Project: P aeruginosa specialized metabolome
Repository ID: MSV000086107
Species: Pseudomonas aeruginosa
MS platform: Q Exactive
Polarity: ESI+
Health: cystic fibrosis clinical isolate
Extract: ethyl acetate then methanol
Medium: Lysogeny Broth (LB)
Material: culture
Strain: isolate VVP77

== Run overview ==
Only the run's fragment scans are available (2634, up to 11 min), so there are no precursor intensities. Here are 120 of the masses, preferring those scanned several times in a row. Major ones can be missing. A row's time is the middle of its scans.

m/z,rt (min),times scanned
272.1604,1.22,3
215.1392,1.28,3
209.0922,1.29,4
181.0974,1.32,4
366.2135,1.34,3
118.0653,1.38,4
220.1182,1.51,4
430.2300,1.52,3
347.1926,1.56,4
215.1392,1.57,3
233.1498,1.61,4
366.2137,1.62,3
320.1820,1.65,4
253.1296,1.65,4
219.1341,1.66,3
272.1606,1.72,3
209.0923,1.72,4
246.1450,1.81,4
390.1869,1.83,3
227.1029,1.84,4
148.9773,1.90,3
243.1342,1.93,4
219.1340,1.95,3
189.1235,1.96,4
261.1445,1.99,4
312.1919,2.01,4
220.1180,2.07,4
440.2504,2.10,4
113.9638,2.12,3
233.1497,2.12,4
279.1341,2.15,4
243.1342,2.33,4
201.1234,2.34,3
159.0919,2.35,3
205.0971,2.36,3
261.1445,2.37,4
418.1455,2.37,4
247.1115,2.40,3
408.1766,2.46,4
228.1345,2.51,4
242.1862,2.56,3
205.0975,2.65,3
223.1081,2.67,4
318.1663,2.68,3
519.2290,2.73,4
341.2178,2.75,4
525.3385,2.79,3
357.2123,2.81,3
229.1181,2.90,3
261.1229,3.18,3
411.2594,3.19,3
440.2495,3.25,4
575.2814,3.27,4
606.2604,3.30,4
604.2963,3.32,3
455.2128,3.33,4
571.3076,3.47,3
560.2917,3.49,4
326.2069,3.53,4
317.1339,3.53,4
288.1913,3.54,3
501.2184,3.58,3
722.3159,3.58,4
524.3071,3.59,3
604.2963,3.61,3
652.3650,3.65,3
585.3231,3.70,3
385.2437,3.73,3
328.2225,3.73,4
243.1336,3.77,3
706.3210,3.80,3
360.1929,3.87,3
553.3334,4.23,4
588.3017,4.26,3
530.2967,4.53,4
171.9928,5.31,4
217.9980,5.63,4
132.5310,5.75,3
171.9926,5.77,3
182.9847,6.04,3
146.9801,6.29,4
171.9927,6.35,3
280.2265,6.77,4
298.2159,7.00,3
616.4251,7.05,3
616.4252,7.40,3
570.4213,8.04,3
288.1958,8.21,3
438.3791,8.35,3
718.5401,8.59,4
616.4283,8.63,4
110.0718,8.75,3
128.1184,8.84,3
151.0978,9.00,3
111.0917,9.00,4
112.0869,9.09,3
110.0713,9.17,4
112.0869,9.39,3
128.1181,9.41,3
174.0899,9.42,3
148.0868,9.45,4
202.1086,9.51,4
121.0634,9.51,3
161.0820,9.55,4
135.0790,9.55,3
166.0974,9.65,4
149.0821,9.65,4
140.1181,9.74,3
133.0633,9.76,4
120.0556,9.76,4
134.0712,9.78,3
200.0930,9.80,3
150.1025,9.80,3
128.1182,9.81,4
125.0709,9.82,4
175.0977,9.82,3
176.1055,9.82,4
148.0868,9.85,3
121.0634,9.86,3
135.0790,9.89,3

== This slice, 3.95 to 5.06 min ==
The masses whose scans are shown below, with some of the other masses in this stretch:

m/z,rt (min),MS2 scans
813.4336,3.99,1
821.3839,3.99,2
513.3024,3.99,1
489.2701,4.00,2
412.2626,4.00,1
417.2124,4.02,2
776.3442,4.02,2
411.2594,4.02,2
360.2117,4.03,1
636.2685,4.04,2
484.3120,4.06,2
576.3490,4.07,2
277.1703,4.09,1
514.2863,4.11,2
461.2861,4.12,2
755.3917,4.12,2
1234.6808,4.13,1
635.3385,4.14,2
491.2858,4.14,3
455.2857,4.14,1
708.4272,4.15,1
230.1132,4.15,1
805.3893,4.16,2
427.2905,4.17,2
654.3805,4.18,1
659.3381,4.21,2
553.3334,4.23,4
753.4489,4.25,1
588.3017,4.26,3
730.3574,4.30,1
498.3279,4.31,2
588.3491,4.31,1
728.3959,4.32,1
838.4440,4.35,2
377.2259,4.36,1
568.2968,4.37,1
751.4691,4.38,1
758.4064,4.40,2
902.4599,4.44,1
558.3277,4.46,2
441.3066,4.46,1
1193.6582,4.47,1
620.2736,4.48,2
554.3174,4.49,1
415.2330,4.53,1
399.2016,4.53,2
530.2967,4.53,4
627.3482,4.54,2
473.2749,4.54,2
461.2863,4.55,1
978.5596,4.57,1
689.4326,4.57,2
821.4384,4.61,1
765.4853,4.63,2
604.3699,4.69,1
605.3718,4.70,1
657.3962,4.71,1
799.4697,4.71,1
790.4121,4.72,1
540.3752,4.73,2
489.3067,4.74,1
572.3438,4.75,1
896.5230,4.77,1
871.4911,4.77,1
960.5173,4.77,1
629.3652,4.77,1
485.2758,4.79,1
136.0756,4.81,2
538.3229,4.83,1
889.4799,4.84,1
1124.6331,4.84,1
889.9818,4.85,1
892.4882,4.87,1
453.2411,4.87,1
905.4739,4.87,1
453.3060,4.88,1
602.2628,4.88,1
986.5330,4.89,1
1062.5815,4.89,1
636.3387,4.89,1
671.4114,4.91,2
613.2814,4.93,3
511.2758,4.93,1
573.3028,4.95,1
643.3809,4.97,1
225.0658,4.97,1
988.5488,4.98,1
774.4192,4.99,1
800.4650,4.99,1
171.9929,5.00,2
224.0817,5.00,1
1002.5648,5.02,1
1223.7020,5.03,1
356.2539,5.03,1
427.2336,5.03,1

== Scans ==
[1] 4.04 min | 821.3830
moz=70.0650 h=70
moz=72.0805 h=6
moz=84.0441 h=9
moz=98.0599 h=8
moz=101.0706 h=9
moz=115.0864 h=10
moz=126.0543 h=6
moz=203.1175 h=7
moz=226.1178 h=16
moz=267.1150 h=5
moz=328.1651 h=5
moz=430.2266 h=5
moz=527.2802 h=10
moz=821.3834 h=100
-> Best ion formula, uncertain: C37H57N8O11S+.
Assigned peaks:
70.0650: C4H8N+
72.0805: C4H10N+
84.0441: C4H6NO+
98.0599: C5H8NO+
101.0706: C4H9N2O+
115.0864: C5H11N2O+
126.0543: C6H8NO2+
203.1175: C12H15N2O+
226.1178: C10H16N3O3+
821.3834: precursor

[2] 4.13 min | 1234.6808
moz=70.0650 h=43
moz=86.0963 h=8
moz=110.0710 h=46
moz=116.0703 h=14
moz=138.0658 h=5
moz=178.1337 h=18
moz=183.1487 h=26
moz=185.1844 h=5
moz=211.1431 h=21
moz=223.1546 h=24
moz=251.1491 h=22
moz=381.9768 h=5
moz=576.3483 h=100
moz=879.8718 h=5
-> By mass alone: 116.0703 C5H10NO2+, 86.0963 C5H12N+, 70.0650 C4H8N+. Often a marker: 70.0650 (proline immonium); isomers are possible.

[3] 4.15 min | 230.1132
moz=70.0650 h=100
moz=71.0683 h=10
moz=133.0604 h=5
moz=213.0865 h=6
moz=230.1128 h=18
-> Tentatively prolylasparagine, NC(=O)CC(NC(=O)C1CCCN1)C(=O)O or a related isomer (C9H15N3O4, [M+H]+). Likely class: Peptidomimetics.
Assigned peaks:
70.0650: C4H8N+
133.0604: C4H9N2O3+ (loss of C5H7NO)
213.0865: C9H13N2O4+ (loss of NH3)
230.1128: precursor

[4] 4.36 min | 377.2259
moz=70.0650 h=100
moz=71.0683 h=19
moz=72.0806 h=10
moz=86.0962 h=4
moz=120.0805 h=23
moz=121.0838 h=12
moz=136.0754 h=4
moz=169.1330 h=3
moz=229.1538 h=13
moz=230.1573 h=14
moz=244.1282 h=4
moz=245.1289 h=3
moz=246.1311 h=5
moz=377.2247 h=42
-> By mass alone: 120.0805 C8H10N+, 72.0806 C4H10N+, 70.0650 C4H8N+. Often a marker: 120.0805 (phenylalanine immonium), 70.0650 (proline immonium); isomers are possible.

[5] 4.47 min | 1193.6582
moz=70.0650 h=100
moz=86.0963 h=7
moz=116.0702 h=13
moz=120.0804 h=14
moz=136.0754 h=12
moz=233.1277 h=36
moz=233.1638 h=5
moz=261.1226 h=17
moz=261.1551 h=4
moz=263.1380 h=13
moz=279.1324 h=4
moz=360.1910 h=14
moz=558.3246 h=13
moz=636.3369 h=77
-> By mass alone: 120.0804 C8H10N+, 116.0702 C5H10NO2+, 86.0963 C5H12N+, 70.0650 C4H8N+. Often a marker: 70.0650 (proline immonium); isomers are possible.

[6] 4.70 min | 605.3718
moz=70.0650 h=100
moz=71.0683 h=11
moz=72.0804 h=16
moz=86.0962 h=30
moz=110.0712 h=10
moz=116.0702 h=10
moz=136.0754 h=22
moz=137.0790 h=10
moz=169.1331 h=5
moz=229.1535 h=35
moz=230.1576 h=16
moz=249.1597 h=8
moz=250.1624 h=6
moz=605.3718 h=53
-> Tentatively CCC(C)C(NC(=O)C(N)Cc1ccc(O)cc1)C(=O)NC(C(=O)N1CCCC1C(=O)NC(CC(C)C)C(=O)O)C(C)C or a related isomer (C31H49N5O7, [M+H]+). The selected precursor is its M+1 isotope peak.

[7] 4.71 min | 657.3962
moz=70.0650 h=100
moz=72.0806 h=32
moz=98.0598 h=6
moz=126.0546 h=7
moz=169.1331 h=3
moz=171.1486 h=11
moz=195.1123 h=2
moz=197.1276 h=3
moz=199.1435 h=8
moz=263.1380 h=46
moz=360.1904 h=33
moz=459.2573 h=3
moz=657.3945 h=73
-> Tentatively CC(C)C(N)C(=O)NC(C(=O)NC(C(=O)N1CCCC1C(=O)N1CCCC1C(=O)NC(Cc1ccccc1)C(=O)O)C(C)C)C(C)C or a related isomer (C34H52N6O7, [M+H]+). Likely class: Polypeptides.
Assigned peaks:
70.0650: C4H8N+
72.0806: C4H10N+
98.0598: C5H8NO+
126.0546: C6H8NO2+
171.1486: C9H19N2O+
199.1435: C10H19N2O2+
263.1380: C14H19N2O3+
360.1904: C19H26N3O4+
657.3945: precursor

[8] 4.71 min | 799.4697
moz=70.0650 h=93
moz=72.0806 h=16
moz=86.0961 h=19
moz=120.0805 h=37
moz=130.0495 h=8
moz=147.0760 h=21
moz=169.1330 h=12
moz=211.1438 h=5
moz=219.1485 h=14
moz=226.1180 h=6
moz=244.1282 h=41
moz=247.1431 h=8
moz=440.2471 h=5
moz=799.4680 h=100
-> Best ion formula, uncertain: C40H63N8O9+.
Assigned peaks:
70.0650: C4H8N+
72.0806: C4H10N+
86.0961: C5H12N+
120.0805: C8H10N+
130.0495: C5H8NO3+
147.0760: C5H11N2O3+
169.1330: C9H17N2O+
211.1438: C11H19N2O2+
219.1485: C13H19N2O+
226.1180: C10H16N3O3+
244.1282: C10H18N3O4+
247.1431: C14H19N2O2+
799.4680: precursor

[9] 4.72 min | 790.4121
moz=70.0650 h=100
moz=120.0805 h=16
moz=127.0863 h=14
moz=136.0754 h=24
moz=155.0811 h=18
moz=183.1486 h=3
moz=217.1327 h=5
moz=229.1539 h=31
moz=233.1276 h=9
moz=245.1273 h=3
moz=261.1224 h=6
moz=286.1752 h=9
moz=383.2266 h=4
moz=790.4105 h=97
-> Tentatively CCC(C)C(NC(=O)C1CCCN1C(=O)CNC(=O)C1CCCN1C(=O)C(Cc1ccccc1)NC(=O)C1CCCN1C(=O)C(N)Cc1ccc(O)cc1)C(=O)O or a related isomer (C41H55N7O9, [M+H]+).
Assigned peaks:
70.0650: C4H8N+
120.0805: C8H10N+
127.0863: C6H11N2O+
136.0754: C8H10NO+
155.0811: C7H11N2O2+
217.1327: C13H17N2O+
229.1539: C11H21N2O3+
233.1276: C13H17N2O2+
261.1224: C14H17N2O3+
790.4105: precursor

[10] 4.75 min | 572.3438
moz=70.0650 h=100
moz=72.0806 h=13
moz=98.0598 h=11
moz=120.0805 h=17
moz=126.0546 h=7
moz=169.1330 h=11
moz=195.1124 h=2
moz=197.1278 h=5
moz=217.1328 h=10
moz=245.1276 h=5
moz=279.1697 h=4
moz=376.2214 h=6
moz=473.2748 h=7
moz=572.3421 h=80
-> Tentatively CC(C)CC(NC(=O)C(Cc1ccccc1)NC(=O)C1CCCN1C(=O)C1CCCN1C(=O)C(N)C(C)C)C(=O)O or a related isomer (C30H45N5O6, [M+H]+).
Chance of each structure for C30H45N5O6 [M+H]+:
CC(C)CC(NC(=O)C(Cc1ccccc1)NC(=O)C1CCCN1C(=O)C1CCCN1C(=O)C(N)C(C)C)C(=O)O 24%
CCC(C)C(NC(=O)C(Cc1ccccc1)NC(=O)C1CCCN1C(=O)C1CCCN1C(=O)C(N)C(C)C)C(=O)O (in silico) 6%
something else 70%
Assigned peaks:
70.0650: C4H8N+
72.0806: C4H10N+
98.0598: C5H8NO+
120.0805: C8H10N+
126.0546: C6H8NO2+
169.1330: C9H17N2O+
197.1278: C10H17N2O2+
217.1328: C13H17N2O+
245.1276: C14H17N2O2+
279.1697: C15H23N2O3+
376.2214: C20H30N3O4+
473.2748: C25H37N4O5+ (loss of C5H9NO)
572.3421: precursor

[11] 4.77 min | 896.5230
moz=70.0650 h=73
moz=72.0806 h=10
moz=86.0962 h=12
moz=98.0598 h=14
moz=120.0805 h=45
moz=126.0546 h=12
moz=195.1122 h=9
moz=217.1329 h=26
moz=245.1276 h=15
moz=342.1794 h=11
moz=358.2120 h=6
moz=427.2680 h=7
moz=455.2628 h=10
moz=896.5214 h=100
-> Likely formula C45H69N9O10 ([M+H]+, ion C45H70N9O10+). Likely class: Carboxylic acids and derivatives.
Assigned peaks:
70.0650: C4H8N+
72.0806: C4H10N+
86.0962: C5H12N+
98.0598: C5H8NO+
120.0805: C8H10N+
126.0546: C6H8NO2+
195.1122: C10H15N2O2+
217.1329: C13H17N2O+
245.1276: C14H17N2O2+
358.2120: C20H28N3O3+
896.5214: precursor

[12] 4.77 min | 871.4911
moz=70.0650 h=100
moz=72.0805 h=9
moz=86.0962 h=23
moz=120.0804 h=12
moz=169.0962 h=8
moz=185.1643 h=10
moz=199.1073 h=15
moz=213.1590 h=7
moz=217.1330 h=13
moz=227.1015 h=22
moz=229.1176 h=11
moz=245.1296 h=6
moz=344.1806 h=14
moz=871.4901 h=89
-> Likely formula C43H66N8O11 ([M+H]+, ion C43H67N8O11+).
Assigned peaks:
70.0650: C4H8N+
72.0805: C4H10N+
86.0962: C5H12N+
120.0804: C8H10N+
169.0962: C8H13N2O2+
185.1643: C10H21N2O+
199.1073: C9H15N2O3+
213.1590: C11H21N2O2+
217.1330: C13H17N2O+
227.1015: C10H15N2O4+
229.1176: C10H17N2O4+
245.1296: C14H17N2O2+
871.4901: precursor

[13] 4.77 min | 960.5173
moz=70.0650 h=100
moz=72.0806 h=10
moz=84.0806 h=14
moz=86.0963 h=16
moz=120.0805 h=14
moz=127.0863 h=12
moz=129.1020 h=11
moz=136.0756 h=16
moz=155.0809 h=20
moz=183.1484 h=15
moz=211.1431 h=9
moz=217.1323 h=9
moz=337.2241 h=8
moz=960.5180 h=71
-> Likely formula C49H69N9O11 ([M+H]+, ion C49H70N9O11+). Likely class: Carboxylic acids and derivatives. A better scan would help confirm this.
Assigned peaks:
70.0650: C4H8N+
72.0806: C4H10N+
84.0806: C5H10N+
86.0963: C5H12N+
120.0805: C8H10N+
127.0863: C6H11N2O+
129.1020: C6H13N2O+
136.0756: C8H10NO+
155.0809: C7H11N2O2+
183.1484: C10H19N2O+
211.1431: C11H19N2O2+
217.1323: C13H17N2O+
337.2241: C17H29N4O3+
960.5180: precursor

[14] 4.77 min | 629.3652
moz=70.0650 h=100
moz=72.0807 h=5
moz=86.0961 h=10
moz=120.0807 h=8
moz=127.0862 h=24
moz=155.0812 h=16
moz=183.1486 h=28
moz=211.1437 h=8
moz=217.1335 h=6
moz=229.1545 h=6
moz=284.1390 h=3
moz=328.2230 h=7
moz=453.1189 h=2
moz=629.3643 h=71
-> Tentatively CCC(C)C(NC(=O)C1CCCN1C(=O)C(Cc1ccccc1)NC(=O)C1CCCN1C(=O)CN)C(=O)NC(C(=O)O)C(C)C or a related isomer (C32H48N6O7, [M+H]+). Likely class: Polypeptides.
Chance of each structure for C32H48N6O7 [M+H]+:
CCC(C)C(NC(=O)C1CCCN1C(=O)C(Cc1ccccc1)NC(=O)C1CCCN1C(=O)CN)C(=O)NC(C(=O)O)C(C)C 44%
CC(C)CC(NC(=O)C1CCCN1C(=O)C(Cc1ccccc1)NC(=O)C1CCCN1C(=O)CN)C(=O)NC(C(=O)O)C(C)C (in silico) 7%
something else 49%
Assigned peaks:
70.0650: C4H8N+
72.0807: C4H10N+
86.0961: C5H12N+
120.0807: C8H10N+
127.0862: C6H11N2O+
155.0812: C7H11N2O2+
183.1486: C10H19N2O+
211.1437: C11H19N2O2+
217.1335: C13H17N2O+
229.1545: C11H21N2O3+
328.2230: C16H30N3O4+
629.3643: precursor

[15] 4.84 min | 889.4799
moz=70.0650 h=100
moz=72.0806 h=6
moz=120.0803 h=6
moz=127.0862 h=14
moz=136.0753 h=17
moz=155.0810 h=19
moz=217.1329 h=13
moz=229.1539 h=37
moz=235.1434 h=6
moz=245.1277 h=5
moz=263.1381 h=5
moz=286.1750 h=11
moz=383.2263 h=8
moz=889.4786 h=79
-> Tentatively CCC(C)C(NC(=O)C1CCCN1C(=O)CNC(=O)C1CCCN1C(=O)C(Cc1ccccc1)NC(=O)C1CCCN1C(=O)C(Cc1ccc(O)cc1)NC(=O)C(N)C(C)C)C(=O)O or a related isomer (C46H64N8O10, [M+H]+).
Chance of each structure for C46H64N8O10 [M+H]+:
CCC(C)C(NC(=O)C1CCCN1C(=O)CNC(=O)C1CCCN1C(=O)C(Cc1ccccc1)NC(=O)C1CCCN1C(=O)C(Cc1ccc(O)cc1)NC(=O)C(N)C(C)C)C(=O)O 23%
CCC(C)C(NC(=O)C1CCCN1C(=O)CNC(=O)C1CCCN1C(=O)C(Cc1ccccc1)NC(=O)C1CCCN1C(=O)C(NC(=O)C(N)Cc1ccc(O)cc1)C(C)C)C(=O)O (in silico) 3%
something else 74%
Assigned peaks:
70.0650: C4H8N+
72.0806: C4H10N+
120.0803: C8H10N+
127.0862: C6H11N2O+
136.0753: C8H10NO+
155.0810: C7H11N2O2+
217.1329: C13H17N2O+
229.1539: C11H21N2O3+
235.1434: C13H19N2O2+
245.1277: C14H17N2O2+
263.1381: C14H19N2O3+
286.1750: C13H24N3O4+
889.4786: precursor

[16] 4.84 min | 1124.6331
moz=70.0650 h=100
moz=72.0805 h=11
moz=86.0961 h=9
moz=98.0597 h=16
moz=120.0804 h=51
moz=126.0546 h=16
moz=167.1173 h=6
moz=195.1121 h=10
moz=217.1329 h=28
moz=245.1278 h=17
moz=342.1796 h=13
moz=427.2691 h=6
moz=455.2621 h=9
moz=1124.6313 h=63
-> By mass alone: 120.0804 C8H10N+, 86.0961 C5H12N+, 72.0805 C4H10N+, 70.0650 C4H8N+. Often a marker: 120.0804 (phenylalanine immonium), 70.0650 (proline immonium); isomers are possible.

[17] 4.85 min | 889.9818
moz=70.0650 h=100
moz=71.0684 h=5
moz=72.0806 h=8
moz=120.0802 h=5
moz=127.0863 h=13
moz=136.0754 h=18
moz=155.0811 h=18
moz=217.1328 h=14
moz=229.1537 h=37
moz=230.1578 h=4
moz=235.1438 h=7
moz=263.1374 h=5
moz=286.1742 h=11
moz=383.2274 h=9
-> By mass alone: 72.0806 C4H10N+, 70.0650 C4H8N+. Often a marker: 70.0650 (proline immonium); isomers are possible.

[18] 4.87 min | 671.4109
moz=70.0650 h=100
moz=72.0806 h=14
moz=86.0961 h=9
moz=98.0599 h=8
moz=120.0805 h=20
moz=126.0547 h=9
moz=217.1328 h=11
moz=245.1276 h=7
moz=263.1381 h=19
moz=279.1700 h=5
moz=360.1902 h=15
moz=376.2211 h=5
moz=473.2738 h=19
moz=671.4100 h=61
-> Tentatively CC(C)CC(NC(=O)C(Cc1ccccc1)NC(=O)C1CCCN1C(=O)C1CCCN1C(=O)C(NC(=O)C(N)C(C)C)C(C)C)C(=O)O or a related isomer (C35H54N6O7, [M+H]+).
Assigned peaks:
70.0650: C4H8N+
72.0806: C4H10N+
86.0961: C5H12N+
98.0599: C5H8NO+
120.0805: C8H10N+
126.0547: C6H8NO2+
217.1328: C13H17N2O+
245.1276: C14H17N2O2+
263.1381: C14H19N2O3+
279.1700: C15H23N2O3+
360.1902: C19H26N3O4+
671.4100: precursor

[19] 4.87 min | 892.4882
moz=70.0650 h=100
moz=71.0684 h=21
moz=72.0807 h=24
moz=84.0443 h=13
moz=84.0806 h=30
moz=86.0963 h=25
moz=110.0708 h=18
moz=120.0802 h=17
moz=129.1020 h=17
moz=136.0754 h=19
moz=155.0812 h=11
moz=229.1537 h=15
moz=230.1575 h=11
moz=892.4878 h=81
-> By mass alone: 120.0802 C8H10N+, 110.0708 C5H8N3+, 86.0963 C5H12N+, 84.0806 C5H10N+, 84.0443 C4H6NO+, 72.0807 C4H10N+, 70.0650 C4H8N+. Often a marker: 120.0802 (phenylalanine immonium), 110.0708 (histidine immonium), 86.0963 (leucine or isoleucine immonium); isomers are possible.

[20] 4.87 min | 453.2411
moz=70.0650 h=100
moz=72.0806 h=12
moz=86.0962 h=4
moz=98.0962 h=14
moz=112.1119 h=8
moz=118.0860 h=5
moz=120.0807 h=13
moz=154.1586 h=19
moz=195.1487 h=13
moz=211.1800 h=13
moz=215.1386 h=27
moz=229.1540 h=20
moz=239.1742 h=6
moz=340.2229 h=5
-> By mass alone: 154.1586 C10H20N+, 120.0807 C8H10N+, 118.0860 C5H12NO2+, 112.1119 C7H14N+, 98.0962 C6H12N+, 72.0806 C4H10N+, 70.0650 C4H8N+. Often a marker: 70.0650 (proline immonium); isomers are possible. Candidate ion formulas, none certain: C23H37N2O5S+, score 0.16.

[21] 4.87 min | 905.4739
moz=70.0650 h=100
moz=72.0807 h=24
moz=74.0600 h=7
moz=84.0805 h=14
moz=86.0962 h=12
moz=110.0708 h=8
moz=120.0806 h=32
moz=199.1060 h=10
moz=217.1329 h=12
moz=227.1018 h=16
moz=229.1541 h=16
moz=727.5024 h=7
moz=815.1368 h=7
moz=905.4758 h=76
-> Likely formula C46H64N8O11 ([M+H]+, ion C46H65N8O11+).
Chance of each structure for C46H64N8O11 [M+H]+:
CC(NC(=O)C(NC(=O)C(N)Cc1ccccc1)C(C)C)C(=O)N1CCCC1C(=O)NC(Cc1ccccc1)C(=O)N1CCCC1C(=O)NC(CCC(=O)O)C(=O)NC(C(=O)O)C(C)C 7%
CC(NC(=O)C(N)C(C)C)C(=O)N1CCCC1C(=O)NC(Cc1ccccc1)C(=O)N1CCCC1C(=O)NC(CCC(=O)O)C(=O)NC(C(=O)NC(Cc1ccccc1)C(=O)O)C(C)C 5%
something else 88%
Assigned peaks:
70.0650: C4H8N+
72.0807: C4H10N+
74.0600: C3H8NO+
84.0805: C5H10N+
86.0962: C5H12N+
110.0708: C5H8N3+
120.0806: C8H10N+
217.1329: C13H17N2O+
227.1018: C10H15N2O4+
229.1541: C11H21N2O3+
727.5024: C42H63N8O3+
905.4758: precursor

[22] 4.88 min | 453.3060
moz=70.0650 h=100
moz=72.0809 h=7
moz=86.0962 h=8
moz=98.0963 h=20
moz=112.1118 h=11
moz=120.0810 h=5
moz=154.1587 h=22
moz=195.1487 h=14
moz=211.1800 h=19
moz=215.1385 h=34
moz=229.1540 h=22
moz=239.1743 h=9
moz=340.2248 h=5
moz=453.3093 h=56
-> Likely formula C23H40N4O5 ([M+H]+, ion C23H41N4O5+). A better scan would help confirm this.
Assigned peaks:
70.0650: C4H8N+
72.0809: C4H10N+
86.0962: C5H12N+
98.0963: C6H12N+
112.1118: C7H14N+
120.0810: C8H10N+
154.1587: C10H20N+
195.1487: C11H19N2O+
211.1800: C12H23N2O+
215.1385: C10H19N2O3+
229.1540: C11H21N2O3+
239.1743: C13H23N2O2+
453.3093: precursor

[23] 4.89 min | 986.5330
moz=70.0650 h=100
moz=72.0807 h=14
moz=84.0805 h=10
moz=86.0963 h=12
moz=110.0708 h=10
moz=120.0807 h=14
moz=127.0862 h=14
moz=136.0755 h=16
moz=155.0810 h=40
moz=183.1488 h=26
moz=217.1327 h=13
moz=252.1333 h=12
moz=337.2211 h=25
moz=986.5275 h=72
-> Tentatively CCC(C)C(NC(=O)C1CCCN1C(=O)CNC(=O)C1CCCN1C(=O)C(Cc1ccccc1)NC(=O)C1CCCN1C(=O)C(Cc1ccc(O)cc1)NC(=O)C(N)C(C)C)C(=O)N1CCCC1C(=O)O or a related isomer (C51H71N9O11, [M+H]+). A better scan would help confirm this.
Chance of each structure for C51H71N9O11 [M+H]+:
CCC(C)C(NC(=O)C1CCCN1C(=O)CNC(=O)C1CCCN1C(=O)C(Cc1ccccc1)NC(=O)C1CCCN1C(=O)C(Cc1ccc(O)cc1)NC(=O)C(N)C(C)C)C(=O)N1CCCC1C(=O)O 25%
something else 75%
Assigned peaks:
70.0650: C4H8N+
72.0807: C4H10N+
84.0805: C5H10N+
86.0963: C5H12N+
110.0708: C5H8N3+
120.0807: C8H10N+
127.0862: C6H11N2O+
136.0755: C8H10NO+
155.0810: C7H11N2O2+
183.1488: C10H19N2O+
217.1327: C13H17N2O+
252.1333: C12H18N3O3+
986.5275: precursor

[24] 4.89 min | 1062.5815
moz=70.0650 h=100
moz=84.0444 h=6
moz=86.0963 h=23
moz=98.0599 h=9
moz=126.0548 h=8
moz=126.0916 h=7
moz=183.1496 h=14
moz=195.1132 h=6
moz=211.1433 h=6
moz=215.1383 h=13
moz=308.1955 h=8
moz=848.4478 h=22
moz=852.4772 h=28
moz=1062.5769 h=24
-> By mass alone: 126.0916 C7H12NO+, 86.0963 C5H12N+, 84.0444 C4H6NO+, 70.0650 C4H8N+. Often a marker: 86.0963 (leucine or isoleucine immonium), 70.0650 (proline immonium); isomers are possible.

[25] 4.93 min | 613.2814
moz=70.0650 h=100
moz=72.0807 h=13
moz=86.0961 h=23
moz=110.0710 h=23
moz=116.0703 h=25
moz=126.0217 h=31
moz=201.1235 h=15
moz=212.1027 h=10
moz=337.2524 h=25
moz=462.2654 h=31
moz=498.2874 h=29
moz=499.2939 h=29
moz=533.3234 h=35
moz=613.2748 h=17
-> Tentatively 3-Sulfocholyltaurine, CC(CCC(=O)NCCS(=O)(=O)O)C1CCC2C3C(O)CC4CC(OS(=O)(=O)O)CCC4(C)C3CC(O)C12C or a related isomer (C26H45NO10S2, [M+NH4]+). Likely class: Steroids and steroid derivatives. A better scan would help confirm this.
Chance of each structure for C26H45NO10S2 [M+NH4]+:
3-Sulfocholyltaurine, CC(CCC(=O)NCCS(=O)(=O)O)C1CCC2C3C(O)CC4CC(OS(=O)(=O)O)CCC4(C)C3CC(O)C12C 21%
CC(CCC(=O)NCCS(=O)(=O)O)C1CCC2C3C(OS(=O)(=O)O)CC4CC(O)CCC4(C)C3CC(O)C12C 13%
something else 66%
Assigned peaks:
70.0650: C4H8N+
72.0807: C4H10N+
86.0961: C5H12N+
116.0703: C5H10NO2+
126.0217: C2H8NO3S+
201.1235: C9H17N2O3+
212.1027: C11H16O4+•
499.2939: C23H47O9S+
533.3234: C26H49N2O7S+ (loss of SO3)
613.2748: precursor

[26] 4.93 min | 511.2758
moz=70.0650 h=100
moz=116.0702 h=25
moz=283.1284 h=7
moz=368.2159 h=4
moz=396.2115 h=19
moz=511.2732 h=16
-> By mass alone: 116.0702 C5H10NO2+, 70.0650 C4H8N+. Often a marker: 70.0650 (proline immonium); isomers are possible.

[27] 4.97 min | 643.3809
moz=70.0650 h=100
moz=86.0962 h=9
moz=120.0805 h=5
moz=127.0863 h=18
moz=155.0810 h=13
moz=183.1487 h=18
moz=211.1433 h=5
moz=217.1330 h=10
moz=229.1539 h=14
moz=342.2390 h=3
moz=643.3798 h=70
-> Tentatively CCC(C)C(NC(=O)C1CCCN1C(=O)C(Cc1ccccc1)NC(=O)C1CCCN1C(=O)CN)C(=O)NC(CC(C)C)C(=O)O or a related isomer (C33H50N6O7, [M+H]+). Likely class: Polypeptides.
Chance of each structure for C33H50N6O7 [M+H]+:
CCC(C)C(NC(=O)C1CCCN1C(=O)C(Cc1ccccc1)NC(=O)C1CCCN1C(=O)CN)C(=O)NC(CC(C)C)C(=O)O 19%
CCC(C)C(NC(=O)C(NC(=O)C1CCCN1C(=O)C(Cc1ccccc1)NC(=O)C1CCCN1C(=O)CN)C(C)CC)C(=O)O 12%
something else 69%
Assigned peaks:
70.0650: C4H8N+
86.0962: C5H12N+
120.0805: C8H10N+
127.0863: C6H11N2O+
155.0810: C7H11N2O2+
183.1487: C10H19N2O+
211.1433: C11H19N2O2+
217.1330: C13H17N2O+
229.1539: C11H21N2O3+
643.3798: precursor

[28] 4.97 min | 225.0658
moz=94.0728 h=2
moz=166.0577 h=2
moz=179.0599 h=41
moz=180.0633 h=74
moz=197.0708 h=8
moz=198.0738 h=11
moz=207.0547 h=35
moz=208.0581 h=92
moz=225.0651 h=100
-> [M+H]+ of C13H8N2O2, probably phenazine-1-carboxylic acid, O=C(O)c1cccc2nc3ccccc3nc12.

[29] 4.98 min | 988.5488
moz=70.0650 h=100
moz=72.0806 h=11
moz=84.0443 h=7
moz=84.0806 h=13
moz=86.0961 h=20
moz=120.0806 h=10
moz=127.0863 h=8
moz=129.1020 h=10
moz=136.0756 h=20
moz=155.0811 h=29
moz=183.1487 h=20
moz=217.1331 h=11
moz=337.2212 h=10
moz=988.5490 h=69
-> Best ion formula, uncertain: C51H74N9O11+.
Assigned peaks:
70.0650: C4H8N+
72.0806: C4H10N+
84.0443: C4H6NO+
84.0806: C5H10N+
86.0961: C5H12N+
120.0806: C8H10N+
127.0863: C6H11N2O+
129.1020: C6H13N2O+
136.0756: C8H10NO+
155.0811: C7H11N2O2+
183.1487: C10H19N2O+
217.1331: C13H17N2O+
988.5490: precursor

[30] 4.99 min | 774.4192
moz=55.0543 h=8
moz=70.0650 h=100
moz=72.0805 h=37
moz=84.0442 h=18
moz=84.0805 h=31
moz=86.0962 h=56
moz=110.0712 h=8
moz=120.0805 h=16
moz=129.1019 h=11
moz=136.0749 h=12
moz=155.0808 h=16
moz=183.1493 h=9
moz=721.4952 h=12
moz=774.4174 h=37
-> By mass alone: 120.0805 C8H10N+, 86.0962 C5H12N+, 84.0805 C5H10N+, 84.0442 C4H6NO+, 72.0805 C4H10N+, 70.0650 C4H8N+, 55.0543 C4H7+. Often a marker: 120.0805 (phenylalanine immonium), 86.0962 (leucine or isoleucine immonium), 84.0805 (lysine or pipecolate immonium); isomers are possible.

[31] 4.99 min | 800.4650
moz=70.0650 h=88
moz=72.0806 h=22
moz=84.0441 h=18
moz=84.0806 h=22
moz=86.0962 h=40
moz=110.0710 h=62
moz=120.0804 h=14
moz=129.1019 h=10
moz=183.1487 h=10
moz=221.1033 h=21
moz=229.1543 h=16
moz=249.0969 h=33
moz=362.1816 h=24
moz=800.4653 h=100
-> By mass alone: 120.0804 C8H10N+, 86.0962 C5H12N+, 84.0806 C5H10N+, 84.0441 C4H6NO+, 72.0806 C4H10N+, 70.0650 C4H8N+. Often a marker: 120.0804 (phenylalanine immonium), 86.0962 (leucine or isoleucine immonium), 84.0806 (lysine or pipecolate immonium); isomers are possible.

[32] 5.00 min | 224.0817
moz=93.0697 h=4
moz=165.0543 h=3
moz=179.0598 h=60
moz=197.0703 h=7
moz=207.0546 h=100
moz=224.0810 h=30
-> [M+H]+ of C13H9N3O, probably phenazine-1-carboxamide, NC(=O)c1cccc2nc3ccccc3nc12.
Chance of each structure for C13H9N3O [M+H]+:
phenazine-1-carboxamide, NC(=O)c1cccc2nc3ccccc3nc12 85%
something else 15%
Assigned peaks:
179.0598: C12H7N2+ (loss of CH3NO)
197.0703: C12H9N2O+ (loss of HCN)
207.0546: C13H7N2O+ (loss of NH3)
224.0810: precursor

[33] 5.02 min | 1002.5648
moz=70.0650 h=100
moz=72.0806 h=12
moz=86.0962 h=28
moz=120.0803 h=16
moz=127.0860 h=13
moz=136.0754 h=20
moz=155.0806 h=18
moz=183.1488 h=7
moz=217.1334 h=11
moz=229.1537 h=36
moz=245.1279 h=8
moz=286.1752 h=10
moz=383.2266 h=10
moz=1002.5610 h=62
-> Best ion formula, uncertain: C52H76N9O11+.
Assigned peaks:
70.0650: C4H8N+
72.0806: C4H10N+
86.0962: C5H12N+
120.0803: C8H10N+
127.0860: C6H11N2O+
136.0754: C8H10NO+
155.0806: C7H11N2O2+
183.1488: C10H19N2O+
217.1334: C13H17N2O+
229.1537: C11H21N2O3+
245.1279: C14H17N2O2+
1002.5610: precursor

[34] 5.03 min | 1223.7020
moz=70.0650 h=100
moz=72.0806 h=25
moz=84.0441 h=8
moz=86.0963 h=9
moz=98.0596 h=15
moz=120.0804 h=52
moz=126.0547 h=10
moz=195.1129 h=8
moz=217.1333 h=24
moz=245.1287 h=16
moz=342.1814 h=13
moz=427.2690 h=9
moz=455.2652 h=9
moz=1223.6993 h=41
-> Best ion formula, uncertain: C60H95N12O15+.
Assigned peaks:
70.0650: C4H8N+
72.0806: C4H10N+
84.0441: C4H6NO+
86.0963: C5H12N+
98.0596: C5H8NO+
120.0804: C8H10N+
126.0547: C6H8NO2+
195.1129: C10H15N2O2+
217.1333: C13H17N2O+
245.1287: C14H17N2O2+
342.1814: C19H24N3O3+
1223.6993: precursor

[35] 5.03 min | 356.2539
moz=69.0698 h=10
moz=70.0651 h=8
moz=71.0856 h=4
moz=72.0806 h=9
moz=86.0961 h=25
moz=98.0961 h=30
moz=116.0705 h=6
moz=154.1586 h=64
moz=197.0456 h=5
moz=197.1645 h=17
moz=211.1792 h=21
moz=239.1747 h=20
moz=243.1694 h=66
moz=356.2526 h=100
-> Likely formula C18H33N3O4 ([M+H]+, ion C18H34N3O4+). Likely class: Carboxylic acids and derivatives.
Assigned peaks:
69.0698: C5H9+
70.0651: C4H8N+
71.0856: C5H11+
72.0806: C4H10N+
86.0961: C5H12N+
98.0961: C6H12N+
116.0705: C5H10NO2+
154.1586: C10H20N+
197.1645: C11H21N2O+
211.1792: C12H23N2O+
239.1747: C13H23N2O2+
243.1694: C12H23N2O3+
356.2526: precursor

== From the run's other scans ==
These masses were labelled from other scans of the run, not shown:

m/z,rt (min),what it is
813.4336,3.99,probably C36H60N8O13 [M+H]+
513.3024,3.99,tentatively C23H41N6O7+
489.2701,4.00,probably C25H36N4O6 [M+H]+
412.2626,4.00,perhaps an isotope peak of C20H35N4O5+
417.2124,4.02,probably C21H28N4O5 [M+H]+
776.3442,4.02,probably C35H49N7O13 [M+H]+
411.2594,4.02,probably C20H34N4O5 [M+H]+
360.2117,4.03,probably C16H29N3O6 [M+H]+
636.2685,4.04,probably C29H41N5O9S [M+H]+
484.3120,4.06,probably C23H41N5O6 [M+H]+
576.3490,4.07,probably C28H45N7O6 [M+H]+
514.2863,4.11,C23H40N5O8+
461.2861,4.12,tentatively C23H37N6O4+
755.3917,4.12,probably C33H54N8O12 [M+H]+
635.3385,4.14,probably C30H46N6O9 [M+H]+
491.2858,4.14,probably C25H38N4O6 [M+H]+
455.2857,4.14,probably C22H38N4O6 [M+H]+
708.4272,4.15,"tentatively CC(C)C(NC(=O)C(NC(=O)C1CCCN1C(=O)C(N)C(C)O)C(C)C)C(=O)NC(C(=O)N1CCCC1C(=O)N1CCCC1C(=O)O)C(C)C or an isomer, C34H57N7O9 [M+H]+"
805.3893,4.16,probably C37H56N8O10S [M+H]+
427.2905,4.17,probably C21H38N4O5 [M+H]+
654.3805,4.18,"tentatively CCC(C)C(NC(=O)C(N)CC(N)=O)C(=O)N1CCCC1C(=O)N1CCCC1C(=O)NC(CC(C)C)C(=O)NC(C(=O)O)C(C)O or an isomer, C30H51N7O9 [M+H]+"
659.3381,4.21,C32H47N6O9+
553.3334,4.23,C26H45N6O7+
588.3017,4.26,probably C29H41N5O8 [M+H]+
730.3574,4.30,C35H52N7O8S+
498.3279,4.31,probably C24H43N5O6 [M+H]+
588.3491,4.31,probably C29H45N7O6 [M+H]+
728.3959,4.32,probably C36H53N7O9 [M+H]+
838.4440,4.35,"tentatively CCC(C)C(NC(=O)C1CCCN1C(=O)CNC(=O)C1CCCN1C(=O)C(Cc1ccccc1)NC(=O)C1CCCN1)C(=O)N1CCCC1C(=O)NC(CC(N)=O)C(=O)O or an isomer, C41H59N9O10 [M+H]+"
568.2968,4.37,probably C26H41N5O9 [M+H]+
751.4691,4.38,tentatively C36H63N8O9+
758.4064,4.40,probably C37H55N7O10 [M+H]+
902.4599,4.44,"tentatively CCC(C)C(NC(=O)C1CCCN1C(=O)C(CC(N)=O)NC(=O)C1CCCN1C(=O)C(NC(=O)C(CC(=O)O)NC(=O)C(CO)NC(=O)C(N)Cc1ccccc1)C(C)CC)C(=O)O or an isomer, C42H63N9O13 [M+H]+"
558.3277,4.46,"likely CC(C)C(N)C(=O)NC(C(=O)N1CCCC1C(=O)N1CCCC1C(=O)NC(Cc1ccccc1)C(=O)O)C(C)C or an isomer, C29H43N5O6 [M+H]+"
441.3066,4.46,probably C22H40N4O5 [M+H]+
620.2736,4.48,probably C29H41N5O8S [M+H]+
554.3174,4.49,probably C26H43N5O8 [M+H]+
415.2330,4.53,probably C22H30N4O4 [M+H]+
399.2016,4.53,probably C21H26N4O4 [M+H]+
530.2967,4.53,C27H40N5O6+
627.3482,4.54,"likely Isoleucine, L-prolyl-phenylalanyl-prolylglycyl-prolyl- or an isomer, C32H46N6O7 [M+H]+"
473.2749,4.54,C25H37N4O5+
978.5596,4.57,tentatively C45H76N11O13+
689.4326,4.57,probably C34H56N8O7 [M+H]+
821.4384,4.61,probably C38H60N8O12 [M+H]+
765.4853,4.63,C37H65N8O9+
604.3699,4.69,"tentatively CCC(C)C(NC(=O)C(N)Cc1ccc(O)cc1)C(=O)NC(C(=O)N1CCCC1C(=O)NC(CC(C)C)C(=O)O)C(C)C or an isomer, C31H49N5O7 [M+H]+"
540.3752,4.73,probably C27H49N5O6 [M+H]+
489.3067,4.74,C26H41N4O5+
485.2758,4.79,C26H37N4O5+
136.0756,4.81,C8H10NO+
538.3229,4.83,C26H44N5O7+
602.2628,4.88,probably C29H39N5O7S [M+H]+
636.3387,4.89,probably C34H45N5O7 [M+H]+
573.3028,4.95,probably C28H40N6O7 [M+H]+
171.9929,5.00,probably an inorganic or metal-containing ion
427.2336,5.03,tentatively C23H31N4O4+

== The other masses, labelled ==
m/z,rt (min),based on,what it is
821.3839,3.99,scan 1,tentatively C37H57N8O11S+
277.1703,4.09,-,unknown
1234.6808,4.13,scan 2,unknown
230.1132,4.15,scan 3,"tentatively prolylasparagine or an isomer, C9H15N3O4 [M+H]+"
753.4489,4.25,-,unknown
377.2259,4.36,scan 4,unknown
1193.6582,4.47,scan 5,unknown
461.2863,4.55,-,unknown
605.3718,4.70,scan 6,perhaps an isotope peak of C31H50N5O7+
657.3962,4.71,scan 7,"tentatively CC(C)C(N)C(=O)NC(C(=O)NC(C(=O)N1CCCC1C(=O)N1CCCC1C(=O)NC(Cc1ccccc1)C(=O)O)C(C)C)C(C)C or an isomer, C34H52N6O7 [M+H]+"
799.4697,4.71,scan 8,tentatively C40H63N8O9+
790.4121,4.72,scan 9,"tentatively CCC(C)C(NC(=O)C1CCCN1C(=O)CNC(=O)C1CCCN1C(=O)C(Cc1ccccc1)NC(=O)C1CCCN1C(=O)C(N)Cc1ccc(O)cc1)C(=O)O or an isomer, C41H55N7O9 [M+H]+"
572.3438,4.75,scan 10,"tentatively CC(C)CC(NC(=O)C(Cc1ccccc1)NC(=O)C1CCCN1C(=O)C1CCCN1C(=O)C(N)C(C)C)C(=O)O or an isomer, C30H45N5O6 [M+H]+"
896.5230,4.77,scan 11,probably C45H69N9O10 [M+H]+
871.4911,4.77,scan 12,probably C43H66N8O11 [M+H]+
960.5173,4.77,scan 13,probably C49H69N9O11 [M+H]+
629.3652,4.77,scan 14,"tentatively CCC(C)C(NC(=O)C1CCCN1C(=O)C(Cc1ccccc1)NC(=O)C1CCCN1C(=O)CN)C(=O)NC(C(=O)O)C(C)C or an isomer, C32H48N6O7 [M+H]+"
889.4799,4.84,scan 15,"tentatively CCC(C)C(NC(=O)C1CCCN1C(=O)CNC(=O)C1CCCN1C(=O)C(Cc1ccccc1)NC(=O)C1CCCN1C(=O)C(Cc1ccc(O)cc1)NC(=O)C(N)C(C)C)C(=O)O or an isomer, C46H64N8O10 [M+H]+"
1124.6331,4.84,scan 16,unknown
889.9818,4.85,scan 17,unknown
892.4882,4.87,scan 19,unknown
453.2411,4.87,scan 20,unknown
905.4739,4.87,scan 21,probably C46H64N8O11 [M+H]+
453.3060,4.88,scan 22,probably C23H40N4O5 [M+H]+
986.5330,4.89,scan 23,"tentatively CCC(C)C(NC(=O)C1CCCN1C(=O)CNC(=O)C1CCCN1C(=O)C(Cc1ccccc1)NC(=O)C1CCCN1C(=O)C(Cc1ccc(O)cc1)NC(=O)C(N)C(C)C)C(=O)N1CCCC1C(=O)O or an isomer, C51H71N9O11 [M+H]+"
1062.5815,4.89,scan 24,unknown
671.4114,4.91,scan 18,"tentatively CC(C)CC(NC(=O)C(Cc1ccccc1)NC(=O)C1CCCN1C(=O)C1CCCN1C(=O)C(NC(=O)C(N)C(C)C)C(C)C)C(=O)O or an isomer, C35H54N6O7 [M+H]+"
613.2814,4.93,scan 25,"tentatively 3-Sulfocholyltaurine or an isomer, C26H45NO10S2 [M+NH4]+"
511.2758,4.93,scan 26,unknown
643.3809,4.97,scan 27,"tentatively CCC(C)C(NC(=O)C1CCCN1C(=O)C(Cc1ccccc1)NC(=O)C1CCCN1C(=O)CN)C(=O)NC(CC(C)C)C(=O)O or an isomer, C33H50N6O7 [M+H]+"
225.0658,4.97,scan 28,"likely phenazine-1-carboxylic acid, C13H8N2O2 [M+H]+"
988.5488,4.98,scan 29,tentatively C51H74N9O11+
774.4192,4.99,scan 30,unknown
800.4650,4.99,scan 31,unknown
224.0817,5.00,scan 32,"likely phenazine-1-carboxamide, C13H9N3O [M+H]+"
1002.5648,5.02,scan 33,tentatively C52H76N9O11+
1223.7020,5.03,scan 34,tentatively C60H95N12O15+
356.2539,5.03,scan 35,probably C18H33N3O4 [M+H]+